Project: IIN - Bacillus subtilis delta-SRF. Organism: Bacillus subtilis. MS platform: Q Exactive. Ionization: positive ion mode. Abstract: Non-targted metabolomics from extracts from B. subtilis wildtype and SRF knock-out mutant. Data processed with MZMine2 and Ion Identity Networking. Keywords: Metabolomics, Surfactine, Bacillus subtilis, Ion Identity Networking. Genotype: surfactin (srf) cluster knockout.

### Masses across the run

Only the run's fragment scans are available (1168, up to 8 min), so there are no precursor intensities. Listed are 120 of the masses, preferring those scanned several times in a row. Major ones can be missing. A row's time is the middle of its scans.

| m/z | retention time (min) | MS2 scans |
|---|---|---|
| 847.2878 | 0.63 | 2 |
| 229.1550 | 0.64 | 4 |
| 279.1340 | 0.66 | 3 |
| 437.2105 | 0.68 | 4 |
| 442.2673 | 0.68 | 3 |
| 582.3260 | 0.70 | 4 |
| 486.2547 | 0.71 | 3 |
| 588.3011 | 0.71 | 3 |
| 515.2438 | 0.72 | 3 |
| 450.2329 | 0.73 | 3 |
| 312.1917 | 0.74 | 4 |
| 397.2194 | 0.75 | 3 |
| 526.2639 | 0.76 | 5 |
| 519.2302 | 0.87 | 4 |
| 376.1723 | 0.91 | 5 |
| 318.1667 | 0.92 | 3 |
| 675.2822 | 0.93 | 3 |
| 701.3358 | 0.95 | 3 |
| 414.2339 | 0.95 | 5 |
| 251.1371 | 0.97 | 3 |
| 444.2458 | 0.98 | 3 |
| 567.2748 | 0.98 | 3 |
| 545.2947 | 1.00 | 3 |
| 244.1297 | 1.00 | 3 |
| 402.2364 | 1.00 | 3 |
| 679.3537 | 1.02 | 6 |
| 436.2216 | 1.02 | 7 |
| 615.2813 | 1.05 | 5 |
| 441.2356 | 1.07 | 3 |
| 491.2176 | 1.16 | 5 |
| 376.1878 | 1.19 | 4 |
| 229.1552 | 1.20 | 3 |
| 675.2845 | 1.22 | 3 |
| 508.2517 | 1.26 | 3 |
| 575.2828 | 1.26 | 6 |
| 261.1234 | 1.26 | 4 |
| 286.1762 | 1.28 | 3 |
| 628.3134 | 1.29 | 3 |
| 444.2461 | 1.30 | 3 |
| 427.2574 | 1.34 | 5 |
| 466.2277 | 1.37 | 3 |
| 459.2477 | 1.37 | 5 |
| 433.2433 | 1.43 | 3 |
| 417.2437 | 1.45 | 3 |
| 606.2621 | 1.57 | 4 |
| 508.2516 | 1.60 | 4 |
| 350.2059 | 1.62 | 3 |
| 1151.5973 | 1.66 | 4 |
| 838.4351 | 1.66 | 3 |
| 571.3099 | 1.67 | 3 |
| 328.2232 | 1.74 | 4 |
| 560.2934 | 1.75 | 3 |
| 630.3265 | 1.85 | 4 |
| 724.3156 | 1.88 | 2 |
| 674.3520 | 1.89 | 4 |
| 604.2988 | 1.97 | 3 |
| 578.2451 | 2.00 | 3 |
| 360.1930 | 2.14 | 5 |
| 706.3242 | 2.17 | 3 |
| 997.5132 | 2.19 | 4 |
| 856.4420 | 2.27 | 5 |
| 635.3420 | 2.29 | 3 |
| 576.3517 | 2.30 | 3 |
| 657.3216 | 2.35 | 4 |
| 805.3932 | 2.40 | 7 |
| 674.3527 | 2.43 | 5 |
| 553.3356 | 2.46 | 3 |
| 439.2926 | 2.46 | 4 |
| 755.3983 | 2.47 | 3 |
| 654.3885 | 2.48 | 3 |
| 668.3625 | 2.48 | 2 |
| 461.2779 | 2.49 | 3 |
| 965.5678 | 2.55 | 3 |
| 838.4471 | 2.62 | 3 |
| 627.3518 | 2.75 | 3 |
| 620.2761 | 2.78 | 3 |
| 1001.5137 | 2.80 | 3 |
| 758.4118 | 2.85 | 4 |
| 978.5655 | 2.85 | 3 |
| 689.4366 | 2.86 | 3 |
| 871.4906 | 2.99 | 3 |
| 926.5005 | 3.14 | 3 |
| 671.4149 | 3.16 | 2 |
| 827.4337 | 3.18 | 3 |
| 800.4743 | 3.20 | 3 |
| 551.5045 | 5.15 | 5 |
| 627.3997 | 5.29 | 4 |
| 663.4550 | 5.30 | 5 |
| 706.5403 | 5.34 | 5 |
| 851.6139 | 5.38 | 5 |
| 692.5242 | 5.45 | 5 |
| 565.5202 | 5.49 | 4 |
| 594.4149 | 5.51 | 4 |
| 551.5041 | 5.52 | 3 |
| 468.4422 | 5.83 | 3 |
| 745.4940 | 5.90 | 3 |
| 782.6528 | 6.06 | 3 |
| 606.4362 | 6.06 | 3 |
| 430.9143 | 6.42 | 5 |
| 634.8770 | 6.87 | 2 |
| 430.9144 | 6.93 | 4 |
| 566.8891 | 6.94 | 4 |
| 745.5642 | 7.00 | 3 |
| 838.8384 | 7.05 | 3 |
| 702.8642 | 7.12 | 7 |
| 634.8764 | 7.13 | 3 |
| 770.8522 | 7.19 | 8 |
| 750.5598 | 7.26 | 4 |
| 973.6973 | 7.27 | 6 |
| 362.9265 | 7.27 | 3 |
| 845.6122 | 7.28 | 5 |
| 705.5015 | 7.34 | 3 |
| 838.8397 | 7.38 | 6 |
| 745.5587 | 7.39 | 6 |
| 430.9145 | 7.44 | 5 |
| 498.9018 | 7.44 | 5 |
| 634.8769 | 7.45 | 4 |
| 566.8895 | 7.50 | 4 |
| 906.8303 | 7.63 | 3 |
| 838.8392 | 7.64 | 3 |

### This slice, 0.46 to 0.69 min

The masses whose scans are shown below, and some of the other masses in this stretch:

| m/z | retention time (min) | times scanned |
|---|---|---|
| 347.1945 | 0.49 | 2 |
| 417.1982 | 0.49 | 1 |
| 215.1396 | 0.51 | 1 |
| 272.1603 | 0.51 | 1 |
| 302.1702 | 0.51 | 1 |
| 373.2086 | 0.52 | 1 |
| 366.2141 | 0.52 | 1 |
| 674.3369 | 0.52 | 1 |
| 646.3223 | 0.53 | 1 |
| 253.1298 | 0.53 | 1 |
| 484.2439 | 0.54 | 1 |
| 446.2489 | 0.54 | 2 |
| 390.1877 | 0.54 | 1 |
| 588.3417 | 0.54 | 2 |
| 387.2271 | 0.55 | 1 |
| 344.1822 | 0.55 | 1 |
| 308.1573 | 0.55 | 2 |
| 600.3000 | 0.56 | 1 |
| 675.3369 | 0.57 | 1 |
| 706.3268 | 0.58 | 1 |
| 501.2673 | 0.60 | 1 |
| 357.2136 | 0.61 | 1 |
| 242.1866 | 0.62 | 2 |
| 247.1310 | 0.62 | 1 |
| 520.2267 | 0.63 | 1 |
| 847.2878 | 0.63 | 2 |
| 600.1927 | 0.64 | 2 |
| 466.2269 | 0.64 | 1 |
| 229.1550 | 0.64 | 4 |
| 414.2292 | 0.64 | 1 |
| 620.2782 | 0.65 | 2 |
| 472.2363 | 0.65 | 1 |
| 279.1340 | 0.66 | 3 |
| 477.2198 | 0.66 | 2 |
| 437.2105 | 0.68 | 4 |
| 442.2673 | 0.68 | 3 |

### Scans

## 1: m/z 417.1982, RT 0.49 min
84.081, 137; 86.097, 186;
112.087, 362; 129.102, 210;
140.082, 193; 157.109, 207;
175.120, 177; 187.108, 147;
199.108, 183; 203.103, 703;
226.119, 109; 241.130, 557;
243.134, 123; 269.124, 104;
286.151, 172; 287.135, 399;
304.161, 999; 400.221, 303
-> Low-mass fragments fit 157.109 C6H13N4O+, 140.082 C6H10N3O+, 129.102 C6H13N2O+, 112.087 C5H10N3+, 86.097 C5H12N+, 84.081 C5H10N+.

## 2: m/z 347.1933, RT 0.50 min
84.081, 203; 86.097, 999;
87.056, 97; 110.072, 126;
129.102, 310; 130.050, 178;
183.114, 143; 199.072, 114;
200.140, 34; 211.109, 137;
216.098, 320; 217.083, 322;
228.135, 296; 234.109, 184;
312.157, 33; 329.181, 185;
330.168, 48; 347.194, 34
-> Tentatively Ile-Asn-Thr, CCC(C)C(N)C(=O)NC(CC(N)=O)C(=O)NC(C(=O)O)C(C)O or a related isomer (C14H26N4O6, [M+H]+).
Chance of each structure for C14H26N4O6 [M+H]+: Ile-Asn-Thr, CCC(C)C(N)C(=O)NC(CC(N)=O)C(=O)NC(C(=O)O)C(C)O 42% | Leu-Asn-Thr, CC(C)CC(N)C(=O)NC(CC(N)=O)C(=O)NC(C(=O)O)C(C)O 7% | something else 51%
Peak formulas, by exact mass: m/z 347.194 C14H27N4O6+ precursor | m/z 234.109 C8H16N3O5+ | m/z 228.135 C10H18N3O3+ | m/z 217.083 C8H13N2O5+ | m/z 216.098 C8H14N3O4+ | m/z 211.109 C10H15N2O3+ | m/z 199.072 C8H11N2O4+ | m/z 183.114 C9H15N2O2+ | m/z 130.050 C5H8NO3+ | m/z 129.102 C6H13N2O+ | m/z 110.072 C5H8N3+ | m/z 87.056 C3H7N2O+ | m/z 86.097 C5H12N+ | m/z 84.081 C5H10N+

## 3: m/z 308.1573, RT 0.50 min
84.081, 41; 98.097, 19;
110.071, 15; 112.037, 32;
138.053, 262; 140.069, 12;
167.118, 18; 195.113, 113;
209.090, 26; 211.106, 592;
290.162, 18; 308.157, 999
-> Likely formula C13H23N3O4 ([M+Na]+, ion C13H23N3NaO4+).
Chance of each structure for C13H23N3O4 [M+Na]+: Ala-Val-Pro, CC(N)C(=O)NC(C(=O)N1CCCC1C(=O)O)C(C)C 49% | something else 51%
Peak formulas, by exact mass: m/z 308.157 C13H23N3NaO4+ precursor | m/z 211.106 C8H16N2NaO3+ | m/z 209.090 C8H14N2NaO3+ | m/z 195.113 C10H15N2O2+ | m/z 138.053 C5H9NNaO2+ | m/z 112.037 C3H7NNaO2+ | m/z 84.081 C5H10N+

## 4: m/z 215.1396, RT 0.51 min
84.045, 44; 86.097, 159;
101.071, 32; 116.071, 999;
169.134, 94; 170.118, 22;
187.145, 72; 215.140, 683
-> Composition C10H19N2O3+; not identified further. Likely class: Carboxylic acids and derivatives. May be an in-source fragment.
Peak formulas, by exact mass: m/z 215.140 C10H19N2O3+ precursor | m/z 187.145 C9H19N2O2+ | m/z 169.134 C9H17N2O+ | m/z 116.071 C5H10NO2+ | m/z 86.097 C5H12N+ | m/z 84.045 C4H6NO+

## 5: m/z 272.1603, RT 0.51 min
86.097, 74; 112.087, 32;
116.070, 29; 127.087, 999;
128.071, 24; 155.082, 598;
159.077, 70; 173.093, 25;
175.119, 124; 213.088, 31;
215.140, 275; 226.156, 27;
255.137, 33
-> Composition C12H22N3O4+; not identified further. May be an in-source fragment.
Peak formulas, by exact mass: m/z 215.140 C10H19N2O3+ | m/z 159.077 C6H11N2O3+ | m/z 155.082 C7H11N2O2+ | m/z 127.087 C6H11N2O+ | m/z 86.097 C5H12N+

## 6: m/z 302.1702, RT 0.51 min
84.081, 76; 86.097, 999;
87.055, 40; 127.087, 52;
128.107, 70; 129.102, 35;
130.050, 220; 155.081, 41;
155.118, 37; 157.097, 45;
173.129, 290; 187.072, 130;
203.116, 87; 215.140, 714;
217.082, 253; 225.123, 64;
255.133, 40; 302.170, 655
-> Composition C13H24N3O5+; not identified further.
Peak formulas, by exact mass: m/z 302.170 C13H24N3O5+ precursor | m/z 225.123 C11H17N2O3+ | m/z 217.082 C8H13N2O5+ | m/z 215.140 C10H19N2O3+ | m/z 187.072 C7H11N2O4+ | m/z 173.129 C8H17N2O2+ | m/z 157.097 C7H13N2O2+ | m/z 155.081 C7H11N2O2+ | m/z 130.050 C5H8NO3+ | m/z 128.107 C7H14NO+ | m/z 127.087 C6H11N2O+ | m/z 86.097 C5H12N+ | m/z 84.081 C5H10N+

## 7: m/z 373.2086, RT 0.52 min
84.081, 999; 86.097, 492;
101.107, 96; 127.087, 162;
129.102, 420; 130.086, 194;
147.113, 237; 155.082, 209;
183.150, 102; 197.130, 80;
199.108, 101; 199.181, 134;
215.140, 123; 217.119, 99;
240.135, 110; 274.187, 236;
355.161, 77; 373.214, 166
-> Likely formula C16H28N4O6 ([M+H]+, ion C16H29N4O6+).
Peak formulas, by exact mass: m/z 240.135 C11H18N3O3+ | m/z 217.119 C9H17N2O4+ | m/z 215.140 C10H19N2O3+ | m/z 199.181 C11H23N2O+ | m/z 199.108 C9H15N2O3+ | m/z 183.150 C10H19N2O+ | m/z 155.082 C7H11N2O2+ | m/z 147.113 C6H15N2O2+ | m/z 130.086 C6H12NO2+ | m/z 129.102 C6H13N2O+ | m/z 127.087 C6H11N2O+ | m/z 101.107 C5H13N2+ | m/z 86.097 C5H12N+ | m/z 84.081 C5H10N+

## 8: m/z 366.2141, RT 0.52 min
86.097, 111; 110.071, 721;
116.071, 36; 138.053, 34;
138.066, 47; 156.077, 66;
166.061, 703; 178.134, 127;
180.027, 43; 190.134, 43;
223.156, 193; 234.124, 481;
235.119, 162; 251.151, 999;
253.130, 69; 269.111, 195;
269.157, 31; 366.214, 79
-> Tentatively CC(C)CC(N)C(=O)NC(Cc1cnc[nH]1)C(=O)N1CCCC1C(=O)O or a related isomer (C17H27N5O4, [M+H]+).
Chance of each structure for C17H27N5O4 [M+H]+: CC(C)CC(N)C(=O)NC(Cc1cnc[nH]1)C(=O)N1CCCC1C(=O)O 39% | CCC(C)C(N)C(=O)NC(Cc1cnc[nH]1)C(=O)N1CCCC1C(=O)O 17% | something else 44%
Peak formulas, by exact mass: m/z 366.214 C17H28N5O4+ precursor | m/z 253.130 C11H17N4O3+ | m/z 251.151 C12H19N4O2+ | m/z 235.119 C11H15N4O2+ | m/z 234.124 C12H16N3O2+ | m/z 223.156 C11H19N4O+ | m/z 190.134 C11H16N3+ | m/z 178.134 C10H16N3+ | m/z 166.061 C7H8N3O2+ | m/z 156.077 C6H10N3O2+ | m/z 138.066 C6H8N3O+ | m/z 110.071 C5H8N3+ | m/z 86.097 C5H12N+

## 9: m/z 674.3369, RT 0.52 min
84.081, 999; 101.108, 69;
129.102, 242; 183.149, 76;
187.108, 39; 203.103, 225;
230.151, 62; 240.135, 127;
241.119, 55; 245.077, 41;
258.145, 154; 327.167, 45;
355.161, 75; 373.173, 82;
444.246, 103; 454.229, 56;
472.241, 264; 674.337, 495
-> Likely formula C28H47N7O12 ([M+H]+, ion C28H48N7O12+). Likely class: Carboxylic acids and derivatives.
Chance of each structure for C28H47N7O12 [M+H]+: CC(C)C(NC(=O)C(CC(=O)O)NC(=O)C(CCC(=O)O)NC(=O)C(N)CCCCN)C(=O)N1CCCC1C(=O)NC(CO)C(=O)O (in silico) 10% | something else 90%
Peak formulas, by exact mass: m/z 674.337 C28H48N7O12+ precursor | m/z 327.167 C14H23N4O5+ | m/z 258.145 C11H20N3O4+ | m/z 245.077 C9H13N2O6+ | m/z 241.119 C11H17N2O4+ | m/z 240.135 C11H18N3O3+ | m/z 230.151 C10H20N3O3+ | m/z 203.103 C8H15N2O4+ | m/z 183.149 C10H19N2O+ | m/z 129.102 C6H13N2O+ | m/z 101.108 C5H13N2+ | m/z 84.081 C5H10N+

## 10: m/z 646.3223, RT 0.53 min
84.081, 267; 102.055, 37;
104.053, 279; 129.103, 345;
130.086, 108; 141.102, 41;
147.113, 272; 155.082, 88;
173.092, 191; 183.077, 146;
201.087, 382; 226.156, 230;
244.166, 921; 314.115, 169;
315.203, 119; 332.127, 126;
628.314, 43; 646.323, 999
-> Likely CSCCC(NC(=O)C(C)NC(=O)C(N)CCC(=O)O)C(=O)NC(C)C(=O)N1CCCC1C(=O)NC(CCCCN)C(=O)O or a close isomer (C27H47N7O9S, [M+H]+). Likely class: Polypeptides.
Peak formulas, by exact mass: m/z 646.323 C27H48N7O9S+ precursor | m/z 628.314 C27H46N7O8S+ | m/z 315.203 C14H27N4O4+ | m/z 314.115 C17H12N7+ | m/z 244.166 C11H22N3O3+ | m/z 226.156 C11H20N3O2+ | m/z 201.087 C8H13N2O4+ | m/z 183.077 C8H11N2O3+ | m/z 173.092 C7H13N2O3+ | m/z 155.082 C7H11N2O2+ | m/z 147.113 C6H15N2O2+ | m/z 141.102 C7H13N2O+ | m/z 130.086 C6H12NO2+ | m/z 129.103 C6H13N2O+ | m/z 104.053 C4H10NS+ | m/z 84.081 C5H10N+

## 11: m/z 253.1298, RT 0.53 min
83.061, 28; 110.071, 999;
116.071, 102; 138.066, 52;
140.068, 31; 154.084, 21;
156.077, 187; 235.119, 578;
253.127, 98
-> Tentatively Histidylproline, NC(Cc1c[nH]cn1)C(=O)N1CCCC1C(=O)O or a related isomer (C11H16N4O3, [M+H]+).
Peak formulas, by exact mass: m/z 253.127 C11H17N4O3+ precursor | m/z 235.119 C11H15N4O2+ | m/z 156.077 C6H10N3O2+ | m/z 138.066 C6H8N3O+ | m/z 116.071 C5H10NO2+ | m/z 110.071 C5H8N3+

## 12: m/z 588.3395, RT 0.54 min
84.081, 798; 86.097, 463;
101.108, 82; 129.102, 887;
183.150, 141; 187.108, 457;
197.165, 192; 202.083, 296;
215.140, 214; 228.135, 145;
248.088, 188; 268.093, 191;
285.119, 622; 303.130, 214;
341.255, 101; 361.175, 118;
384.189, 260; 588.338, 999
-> Tentative formulas, best first: C30H46N5O7+, score 0.12. Low-mass fragments fit 129.102 C6H13N2O+, 101.108 C5H13N2+, 86.097 C5H12N+, 84.081 C5H10N+.

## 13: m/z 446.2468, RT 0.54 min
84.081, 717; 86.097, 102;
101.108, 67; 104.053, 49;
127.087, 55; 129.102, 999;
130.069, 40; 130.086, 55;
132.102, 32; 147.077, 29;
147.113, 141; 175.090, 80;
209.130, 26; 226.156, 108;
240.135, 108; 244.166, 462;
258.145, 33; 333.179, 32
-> Low-mass fragments fit 147.113 C6H15N2O2+, 130.086 C6H12NO2+, 129.102 C6H13N2O+, 127.087 C6H11N2O+, 101.108 C5H13N2+, 86.097 C5H12N+, 84.081 C5H10N+.

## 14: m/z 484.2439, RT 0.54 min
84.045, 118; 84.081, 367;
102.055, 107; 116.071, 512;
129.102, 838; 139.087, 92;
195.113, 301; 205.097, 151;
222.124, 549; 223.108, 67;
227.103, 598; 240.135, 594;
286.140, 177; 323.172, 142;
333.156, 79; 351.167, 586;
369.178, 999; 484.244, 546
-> Low-mass fragments fit 139.087 C7H11N2O+, 129.102 C6H13N2O+, 116.071 C5H10NO2+, 102.055 C4H8NO2+, 84.081 C5H10N+, 84.045 C4H6NO+.

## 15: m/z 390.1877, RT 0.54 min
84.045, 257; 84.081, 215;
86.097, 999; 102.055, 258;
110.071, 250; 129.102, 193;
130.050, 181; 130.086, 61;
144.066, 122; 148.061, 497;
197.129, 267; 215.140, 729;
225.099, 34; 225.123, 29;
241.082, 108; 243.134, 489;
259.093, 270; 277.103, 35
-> Tentatively Leu-Glu-Glu, CC(C)CC(N)C(=O)NC(CCC(=O)O)C(=O)NC(CCC(=O)O)C(=O)O or a related isomer (C16H27N3O8, [M+H]+). Likely class: Polypeptides.
Chance of each structure for C16H27N3O8 [M+H]+: Leu-Glu-Glu, CC(C)CC(N)C(=O)NC(CCC(=O)O)C(=O)NC(CCC(=O)O)C(=O)O 40% | Ile-Glu-Glu, CCC(C)C(N)C(=O)NC(CCC(=O)O)C(=O)NC(CCC(=O)O)C(=O)O 6% | something else 54%
Peak formulas, by exact mass: m/z 259.093 C10H15N2O6+ | m/z 243.134 C11H19N2O4+ | m/z 241.082 C10H13N2O5+ | m/z 215.140 C10H19N2O3+ | m/z 197.129 C10H17N2O2+ | m/z 148.061 C5H10NO4+ | m/z 144.066 C6H10NO3+ | m/z 130.086 C6H12NO2+ | m/z 130.050 C5H8NO3+ | m/z 129.102 C6H13N2O+ | m/z 110.071 C5H8N3+ | m/z 102.055 C4H8NO2+ | m/z 86.097 C5H12N+ | m/z 84.081 C5H10N+ | m/z 84.045 C4H6NO+

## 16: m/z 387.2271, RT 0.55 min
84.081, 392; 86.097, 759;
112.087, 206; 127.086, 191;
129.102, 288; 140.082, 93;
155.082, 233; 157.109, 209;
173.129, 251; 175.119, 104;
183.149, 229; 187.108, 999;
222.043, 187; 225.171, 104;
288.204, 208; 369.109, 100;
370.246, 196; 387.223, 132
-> Low-mass fragments fit 173.129 C8H17N2O2+, 157.109 C6H13N4O+, 155.082 C7H11N2O2+, 140.082 C6H10N3O+, 129.102 C6H13N2O+, 127.086 C6H11N2O+, 112.087 C5H10N3+, 86.097 C5H12N+, 84.081 C5H10N+.

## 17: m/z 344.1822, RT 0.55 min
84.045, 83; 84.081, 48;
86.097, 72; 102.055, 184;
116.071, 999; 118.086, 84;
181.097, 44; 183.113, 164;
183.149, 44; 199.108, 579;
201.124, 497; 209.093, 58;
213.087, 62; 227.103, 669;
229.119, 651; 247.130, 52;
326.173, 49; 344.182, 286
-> Likely formula C15H25N3O6 ([M+H]+, ion C15H26N3O6+).
Chance of each structure for C15H25N3O6 [M+H]+: Pro-Glu-Val, CC(C)C(NC(=O)C(CCC(=O)O)NC(=O)C1CCCN1)C(=O)O 29% | something else 71%
Peak formulas, by exact mass: m/z 344.182 C15H26N3O6+ precursor | m/z 326.173 C15H24N3O5+ | m/z 247.130 C10H19N2O5+ | m/z 229.119 C10H17N2O4+ | m/z 227.103 C10H15N2O4+ | m/z 213.087 C9H13N2O4+ | m/z 209.093 C10H13N2O3+ | m/z 201.124 C9H17N2O3+ | m/z 199.108 C9H15N2O3+ | m/z 183.149 C10H19N2O+ | m/z 183.113 C9H15N2O2+ | m/z 181.097 C9H13N2O2+ | m/z 118.086 C5H12NO2+ | m/z 116.071 C5H10NO2+ | m/z 102.055 C4H8NO2+ | m/z 86.097 C5H12N+ | m/z 84.081 C5H10N+ | m/z 84.045 C4H6NO+

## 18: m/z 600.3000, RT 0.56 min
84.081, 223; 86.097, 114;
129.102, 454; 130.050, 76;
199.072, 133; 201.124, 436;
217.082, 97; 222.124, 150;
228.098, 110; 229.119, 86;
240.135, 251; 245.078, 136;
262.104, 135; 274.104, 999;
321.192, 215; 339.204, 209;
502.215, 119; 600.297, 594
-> Low-mass fragments fit 130.050 C5H8NO3+, 129.102 C6H13N2O+, 86.097 C5H12N+, 84.081 C5H10N+.

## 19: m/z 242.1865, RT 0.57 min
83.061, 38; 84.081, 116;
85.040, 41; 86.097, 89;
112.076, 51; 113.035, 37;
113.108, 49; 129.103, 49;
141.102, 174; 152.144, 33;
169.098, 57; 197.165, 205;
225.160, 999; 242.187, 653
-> Likely formula C12H23N3O2 ([M+H]+, ion C12H24N3O2+).
Chance of each structure for C12H23N3O2 [M+H]+: 3-(4-aminobutyl)-6-(2-methylpropyl)piperazine-2,5-dione, CC(C)CC1NC(=O)C(CCCCN)NC1=O 40% | 3-(4-aminobutyl)-6-[(2S)-butan-2-yl]piperazine-2,5-dione, CCC(C)C1NC(=O)C(CCCCN)NC1=O (in silico) 10% | something else 50%
Peak formulas, by exact mass: m/z 242.187 C12H24N3O2+ precursor | m/z 225.160 C12H21N2O2+ | m/z 197.165 C11H21N2O+ | m/z 169.098 C8H13N2O2+ | m/z 141.102 C7H13N2O+ | m/z 129.103 C6H13N2O+ | m/z 113.108 C6H13N2+ | m/z 112.076 C6H10NO+ | m/z 86.097 C5H12N+ | m/z 85.040 C3H5N2O+ | m/z 84.081 C5H10N+

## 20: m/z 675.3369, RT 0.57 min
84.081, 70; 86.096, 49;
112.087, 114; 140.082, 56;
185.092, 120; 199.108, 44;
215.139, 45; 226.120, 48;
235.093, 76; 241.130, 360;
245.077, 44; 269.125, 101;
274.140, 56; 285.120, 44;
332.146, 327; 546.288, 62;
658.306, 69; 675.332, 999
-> Best ion formula, uncertain: C28H48N7O12+. The selected precursor is its M+1 isotope peak.

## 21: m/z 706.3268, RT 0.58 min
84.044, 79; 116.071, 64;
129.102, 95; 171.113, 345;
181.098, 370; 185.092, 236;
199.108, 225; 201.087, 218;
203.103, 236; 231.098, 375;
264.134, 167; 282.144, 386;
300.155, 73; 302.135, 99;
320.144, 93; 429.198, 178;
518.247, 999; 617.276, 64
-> Likely formula C28H47N7O14 ([M+H]+, ion C28H48N7O14+).
Peak formulas, by exact mass: m/z 320.144 C24H18N+ | m/z 302.135 C12H20N3O6+ | m/z 300.155 C13H22N3O5+ | m/z 264.134 C11H16N6O2+• | m/z 231.098 C9H15N2O5+ | m/z 203.103 C8H15N2O4+ | m/z 201.087 C8H13N2O4+ | m/z 199.108 C9H15N2O3+ | m/z 185.092 C8H13N2O3+ | m/z 181.098 C9H13N2O2+ | m/z 171.113 C8H15N2O2+ | m/z 129.102 C6H13N2O+ | m/z 116.071 C5H10NO2+ | m/z 84.044 C4H6NO+

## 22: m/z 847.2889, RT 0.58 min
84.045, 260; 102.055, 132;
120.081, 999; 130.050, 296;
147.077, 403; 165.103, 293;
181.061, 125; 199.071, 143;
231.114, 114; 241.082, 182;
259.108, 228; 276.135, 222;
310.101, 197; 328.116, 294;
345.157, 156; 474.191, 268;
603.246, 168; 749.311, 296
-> Best ion formula, uncertain: C32H48N8O17P+.
Peak formulas, by exact mass: m/z 749.311 C32H45N8O13+ | m/z 181.061 C8H9N2O3+ | m/z 165.103 C9H13N2O+ | m/z 147.077 C5H11N2O3+ | m/z 130.050 C5H8NO3+ | m/z 120.081 C8H10N+ | m/z 102.055 C4H8NO2+ | m/z 84.045 C4H6NO+

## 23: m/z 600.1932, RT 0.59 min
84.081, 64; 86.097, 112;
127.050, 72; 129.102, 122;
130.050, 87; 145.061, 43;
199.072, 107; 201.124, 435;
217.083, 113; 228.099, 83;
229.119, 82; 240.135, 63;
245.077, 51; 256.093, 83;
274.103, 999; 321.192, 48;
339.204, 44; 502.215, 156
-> Likely formula C20H34N5O14P ([M+H]+, ion C20H35N5O14P+).
Peak formulas, by exact mass: m/z 502.215 C20H32N5O10+ | m/z 274.103 C10H16N3O6+ | m/z 256.093 C10H14N3O5+ | m/z 245.077 C9H13N2O6+ | m/z 240.135 C11H18N3O3+ | m/z 229.119 C10H17N2O4+ | m/z 228.099 C9H14N3O4+ | m/z 217.083 C8H13N2O5+ | m/z 201.124 C9H17N2O3+ | m/z 199.072 C8H11N2O4+ | m/z 145.061 C5H9N2O3+ | m/z 130.050 C5H8NO3+ | m/z 129.102 C6H13N2O+ | m/z 127.050 C5H7N2O2+ | m/z 86.097 C5H12N+ | m/z 84.081 C5H10N+

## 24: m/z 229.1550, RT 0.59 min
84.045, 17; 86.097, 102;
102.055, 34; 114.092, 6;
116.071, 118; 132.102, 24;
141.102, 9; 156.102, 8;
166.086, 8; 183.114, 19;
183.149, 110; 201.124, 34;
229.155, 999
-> Composition C11H21N2O3+; not identified further. Likely class: Carboxylic acids and derivatives.
Peak formulas, by exact mass: m/z 229.155 C11H21N2O3+ precursor | m/z 201.124 C9H17N2O3+ | m/z 183.149 C10H19N2O+ | m/z 183.114 C9H15N2O2+ | m/z 166.086 C9H12NO2+ | m/z 156.102 C8H14NO2+ | m/z 141.102 C7H13N2O+ | m/z 132.102 C6H14NO2+ | m/z 116.071 C5H10NO2+ | m/z 114.092 C6H12NO+ | m/z 102.055 C4H8NO2+ | m/z 86.097 C5H12N+ | m/z 84.045 C4H6NO+

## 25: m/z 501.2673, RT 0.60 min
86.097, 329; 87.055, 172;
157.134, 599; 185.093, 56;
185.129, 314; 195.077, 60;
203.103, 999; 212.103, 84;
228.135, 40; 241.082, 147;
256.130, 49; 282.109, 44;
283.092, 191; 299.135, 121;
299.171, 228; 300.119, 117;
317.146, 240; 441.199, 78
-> Likely formula C21H36N6O8 ([M+H]+, ion C21H37N6O8+). Likely class: Polypeptides.
Peak formulas, by exact mass: m/z 441.199 C19H29N4O8+ | m/z 317.146 C12H21N4O6+ | m/z 300.119 C12H18N3O6+ | m/z 299.135 C12H19N4O5+ | m/z 283.092 C12H15N2O6+ | m/z 282.109 C12H16N3O5+ | m/z 256.130 C11H18N3O4+ | m/z 241.082 C10H13N2O5+ | m/z 228.135 C10H18N3O3+ | m/z 212.103 C9H14N3O3+ | m/z 203.103 C8H15N2O4+ | m/z 195.077 C9H11N2O3+ | m/z 185.129 C9H17N2O2+ | m/z 185.093 C8H13N2O3+ | m/z 157.134 C8H17N2O+ | m/z 87.055 C3H7N2O+ | m/z 86.097 C5H12N+

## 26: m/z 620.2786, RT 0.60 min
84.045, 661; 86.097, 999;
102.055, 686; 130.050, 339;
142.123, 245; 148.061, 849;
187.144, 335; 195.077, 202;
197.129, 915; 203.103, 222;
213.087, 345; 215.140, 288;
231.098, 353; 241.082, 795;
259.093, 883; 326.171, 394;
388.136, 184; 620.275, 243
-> Likely formula C25H41N5O13 ([M+H]+, ion C25H42N5O13+).
Chance of each structure for C25H41N5O13 [M+H]+: CC(C)CC(N)C(=O)NC(C(=O)NC(CCC(=O)O)C(=O)NC(CCC(=O)O)C(=O)NC(CCC(=O)O)C(=O)O)C(C)O (in silico) 9% | CCC(C)C(N)C(=O)NC(C(=O)NC(CCC(=O)O)C(=O)NC(CCC(=O)O)C(=O)NC(CCC(=O)O)C(=O)O)C(C)O (in silico) 4% | something else 87%
Peak formulas, by exact mass: m/z 620.275 C25H42N5O13+ precursor | m/z 388.136 C15H22N3O9+ | m/z 326.171 C15H24N3O5+ | m/z 259.093 C10H15N2O6+ | m/z 241.082 C10H13N2O5+ | m/z 231.098 C9H15N2O5+ | m/z 215.140 C10H19N2O3+ | m/z 213.087 C9H13N2O4+ | m/z 203.103 C8H15N2O4+ | m/z 197.129 C10H17N2O2+ | m/z 195.077 C9H11N2O3+ | m/z 187.144 C9H19N2O2+ | m/z 148.061 C5H10NO4+ | m/z 142.123 C8H16NO+ | m/z 130.050 C5H8NO3+ | m/z 102.055 C4H8NO2+ | m/z 86.097 C5H12N+ | m/z 84.045 C4H6NO+

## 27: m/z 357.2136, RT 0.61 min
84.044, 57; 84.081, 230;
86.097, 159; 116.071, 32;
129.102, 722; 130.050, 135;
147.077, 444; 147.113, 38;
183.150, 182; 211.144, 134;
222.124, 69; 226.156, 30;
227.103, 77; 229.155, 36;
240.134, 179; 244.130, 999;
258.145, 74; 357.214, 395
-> Likely formula C16H28N4O5 ([M+H]+, ion C16H29N4O5+).
Peak formulas, by exact mass: m/z 357.214 C16H29N4O5+ precursor | m/z 258.145 C11H20N3O4+ | m/z 244.130 C10H18N3O4+ | m/z 240.134 C11H18N3O3+ | m/z 227.103 C10H15N2O4+ | m/z 222.124 C11H16N3O2+ | m/z 211.144 C11H19N2O2+ | m/z 183.150 C10H19N2O+ | m/z 147.077 C5H11N2O3+ | m/z 130.050 C5H8NO3+ | m/z 129.102 C6H13N2O+ | m/z 86.097 C5H12N+ | m/z 84.081 C5H10N+ | m/z 84.044 C4H6NO+

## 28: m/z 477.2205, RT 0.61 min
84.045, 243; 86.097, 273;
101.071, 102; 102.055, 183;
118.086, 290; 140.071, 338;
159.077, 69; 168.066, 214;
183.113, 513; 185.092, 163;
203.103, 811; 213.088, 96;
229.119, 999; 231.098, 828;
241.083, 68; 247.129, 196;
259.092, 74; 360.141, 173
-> Likely formula C19H32N4O10 ([M+H]+, ion C19H33N4O10+).
Chance of each structure for C19H32N4O10 [M+H]+: CC(C)C(NC(=O)C(CCC(=O)O)NC(=O)C(CCC(=O)O)NC(=O)C(N)C(C)O)C(=O)O (in silico) 16% | something else 84%
Peak formulas, by exact mass: m/z 360.141 C14H22N3O8+ | m/z 259.092 C10H15N2O6+ | m/z 247.129 C10H19N2O5+ | m/z 241.083 C10H13N2O5+ | m/z 231.098 C9H15N2O5+ | m/z 229.119 C10H17N2O4+ | m/z 213.088 C9H13N2O4+ | m/z 203.103 C8H15N2O4+ | m/z 185.092 C8H13N2O3+ | m/z 183.113 C9H15N2O2+ | m/z 168.066 C8H10NO3+ | m/z 159.077 C6H11N2O3+ | m/z 140.071 C7H10NO2+ | m/z 118.086 C5H12NO2+ | m/z 102.055 C4H8NO2+ | m/z 101.071 C4H9N2O+ | m/z 86.097 C5H12N+ | m/z 84.045 C4H6NO+

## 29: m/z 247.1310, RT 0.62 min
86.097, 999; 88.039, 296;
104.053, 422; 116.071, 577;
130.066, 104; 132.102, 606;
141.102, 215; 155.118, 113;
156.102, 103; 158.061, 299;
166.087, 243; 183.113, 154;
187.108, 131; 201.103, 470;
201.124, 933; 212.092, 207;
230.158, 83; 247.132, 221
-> Low-mass fragments fit 155.118 C8H15N2O+, 141.102 C7H13N2O+, 132.102 C6H14NO2+, 116.071 C5H10NO2+, 88.039 C3H6NO2+, 86.097 C5H12N+.

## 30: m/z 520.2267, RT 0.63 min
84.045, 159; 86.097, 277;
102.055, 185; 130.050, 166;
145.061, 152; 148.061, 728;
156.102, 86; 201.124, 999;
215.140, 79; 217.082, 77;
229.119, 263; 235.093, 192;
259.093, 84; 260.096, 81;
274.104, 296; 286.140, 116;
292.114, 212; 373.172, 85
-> Likely formula C20H33N5O11 ([M+H]+, ion C20H34N5O11+).
Chance of each structure for C20H33N5O11 [M+H]+: CC(C)CC(NC(=O)C(N)CC(=O)O)C(=O)NCC(=O)NC(CO)C(=O)NC(CCC(=O)O)C(=O)O (in silico) 13% | something else 87%
Peak formulas, by exact mass: m/z 292.114 C10H18N3O7+ | m/z 286.140 C12H20N3O5+ | m/z 274.104 C10H16N3O6+ | m/z 259.093 C10H15N2O6+ | m/z 235.093 C8H15N2O6+ | m/z 229.119 C10H17N2O4+ | m/z 217.082 C8H13N2O5+ | m/z 215.140 C10H19N2O3+ | m/z 201.124 C9H17N2O3+ | m/z 156.102 C8H14NO2+ | m/z 148.061 C5H10NO4+ | m/z 145.061 C5H9N2O3+ | m/z 130.050 C5H8NO3+ | m/z 102.055 C4H8NO2+ | m/z 86.097 C5H12N+ | m/z 84.045 C4H6NO+

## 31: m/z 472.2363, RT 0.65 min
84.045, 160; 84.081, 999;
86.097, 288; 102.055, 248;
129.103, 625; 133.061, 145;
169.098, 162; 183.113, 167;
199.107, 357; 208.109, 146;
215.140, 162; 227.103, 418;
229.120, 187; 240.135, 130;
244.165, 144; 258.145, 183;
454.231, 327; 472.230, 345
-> Low-mass fragments fit 169.098 C8H13N2O2+, 129.103 C6H13N2O+, 102.055 C4H8NO2+, 86.097 C5H12N+, 84.081 C5H10N+, 84.045 C4H6NO+.

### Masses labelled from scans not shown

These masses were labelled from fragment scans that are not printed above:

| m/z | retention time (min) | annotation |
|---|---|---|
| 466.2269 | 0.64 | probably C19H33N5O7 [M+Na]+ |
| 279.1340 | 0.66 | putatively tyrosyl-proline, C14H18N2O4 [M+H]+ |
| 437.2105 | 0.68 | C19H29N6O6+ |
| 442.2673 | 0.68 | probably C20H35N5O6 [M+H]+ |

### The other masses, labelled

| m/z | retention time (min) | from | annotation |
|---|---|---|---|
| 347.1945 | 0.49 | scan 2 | tentatively Ile-Asn-Thr or an isomer, C14H26N4O6 [M+H]+ |
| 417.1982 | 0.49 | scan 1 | unassigned |
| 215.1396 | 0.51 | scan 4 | C10H19N2O3+ |
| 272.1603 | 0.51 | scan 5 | C12H22N3O4+ |
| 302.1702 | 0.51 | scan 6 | C13H24N3O5+ |
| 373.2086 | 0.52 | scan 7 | probably C16H28N4O6 [M+H]+ |
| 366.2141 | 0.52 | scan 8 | tentatively CC(C)CC(N)C(=O)NC(Cc1cnc[nH]1)C(=O)N1CCCC1C(=O)O or an isomer, C17H27N5O4 [M+H]+ |
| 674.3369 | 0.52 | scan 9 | probably C28H47N7O12 [M+H]+ |
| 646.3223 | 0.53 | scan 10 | likely CSCCC(NC(=O)C(C)NC(=O)C(N)CCC(=O)O)C(=O)NC(C)C(=O)N1CCCC1C(=O)NC(CCCCN)C(=O)O or an isomer, C27H47N7O9S [M+H]+ |
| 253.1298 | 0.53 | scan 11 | tentatively Histidylproline or an isomer, C11H16N4O3 [M+H]+ |
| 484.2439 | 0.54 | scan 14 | unassigned |
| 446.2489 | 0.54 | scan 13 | unassigned |
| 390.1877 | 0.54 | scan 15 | tentatively Leu-Glu-Glu or an isomer, C16H27N3O8 [M+H]+ |
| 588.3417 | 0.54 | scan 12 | unassigned |
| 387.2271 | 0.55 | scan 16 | unassigned |
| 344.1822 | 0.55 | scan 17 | probably C15H25N3O6 [M+H]+ |
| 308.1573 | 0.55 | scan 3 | probably C13H23N3O4 [M+Na]+ |
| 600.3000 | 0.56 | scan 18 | unassigned |
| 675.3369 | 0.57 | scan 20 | perhaps an isotope peak of C28H48N7O12+ |
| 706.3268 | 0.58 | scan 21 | probably C28H47N7O14 [M+H]+ |
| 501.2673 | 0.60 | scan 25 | probably C21H36N6O8 [M+H]+ |
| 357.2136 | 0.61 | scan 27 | probably C16H28N4O5 [M+H]+ |
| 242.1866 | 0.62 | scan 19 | probably C12H23N3O2 [M+H]+ |
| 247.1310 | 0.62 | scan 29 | unassigned |
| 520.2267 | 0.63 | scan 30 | probably C20H33N5O11 [M+H]+ |
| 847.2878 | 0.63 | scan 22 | tentatively C32H48N8O17P+ |
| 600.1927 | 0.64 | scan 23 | probably C20H34N5O14P [M+H]+ |
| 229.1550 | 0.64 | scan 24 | C11H21N2O3+ |
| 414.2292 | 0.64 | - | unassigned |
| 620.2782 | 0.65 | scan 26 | probably C25H41N5O13 [M+H]+ |
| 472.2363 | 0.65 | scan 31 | unassigned |
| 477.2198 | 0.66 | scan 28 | probably C19H32N4O10 [M+H]+ |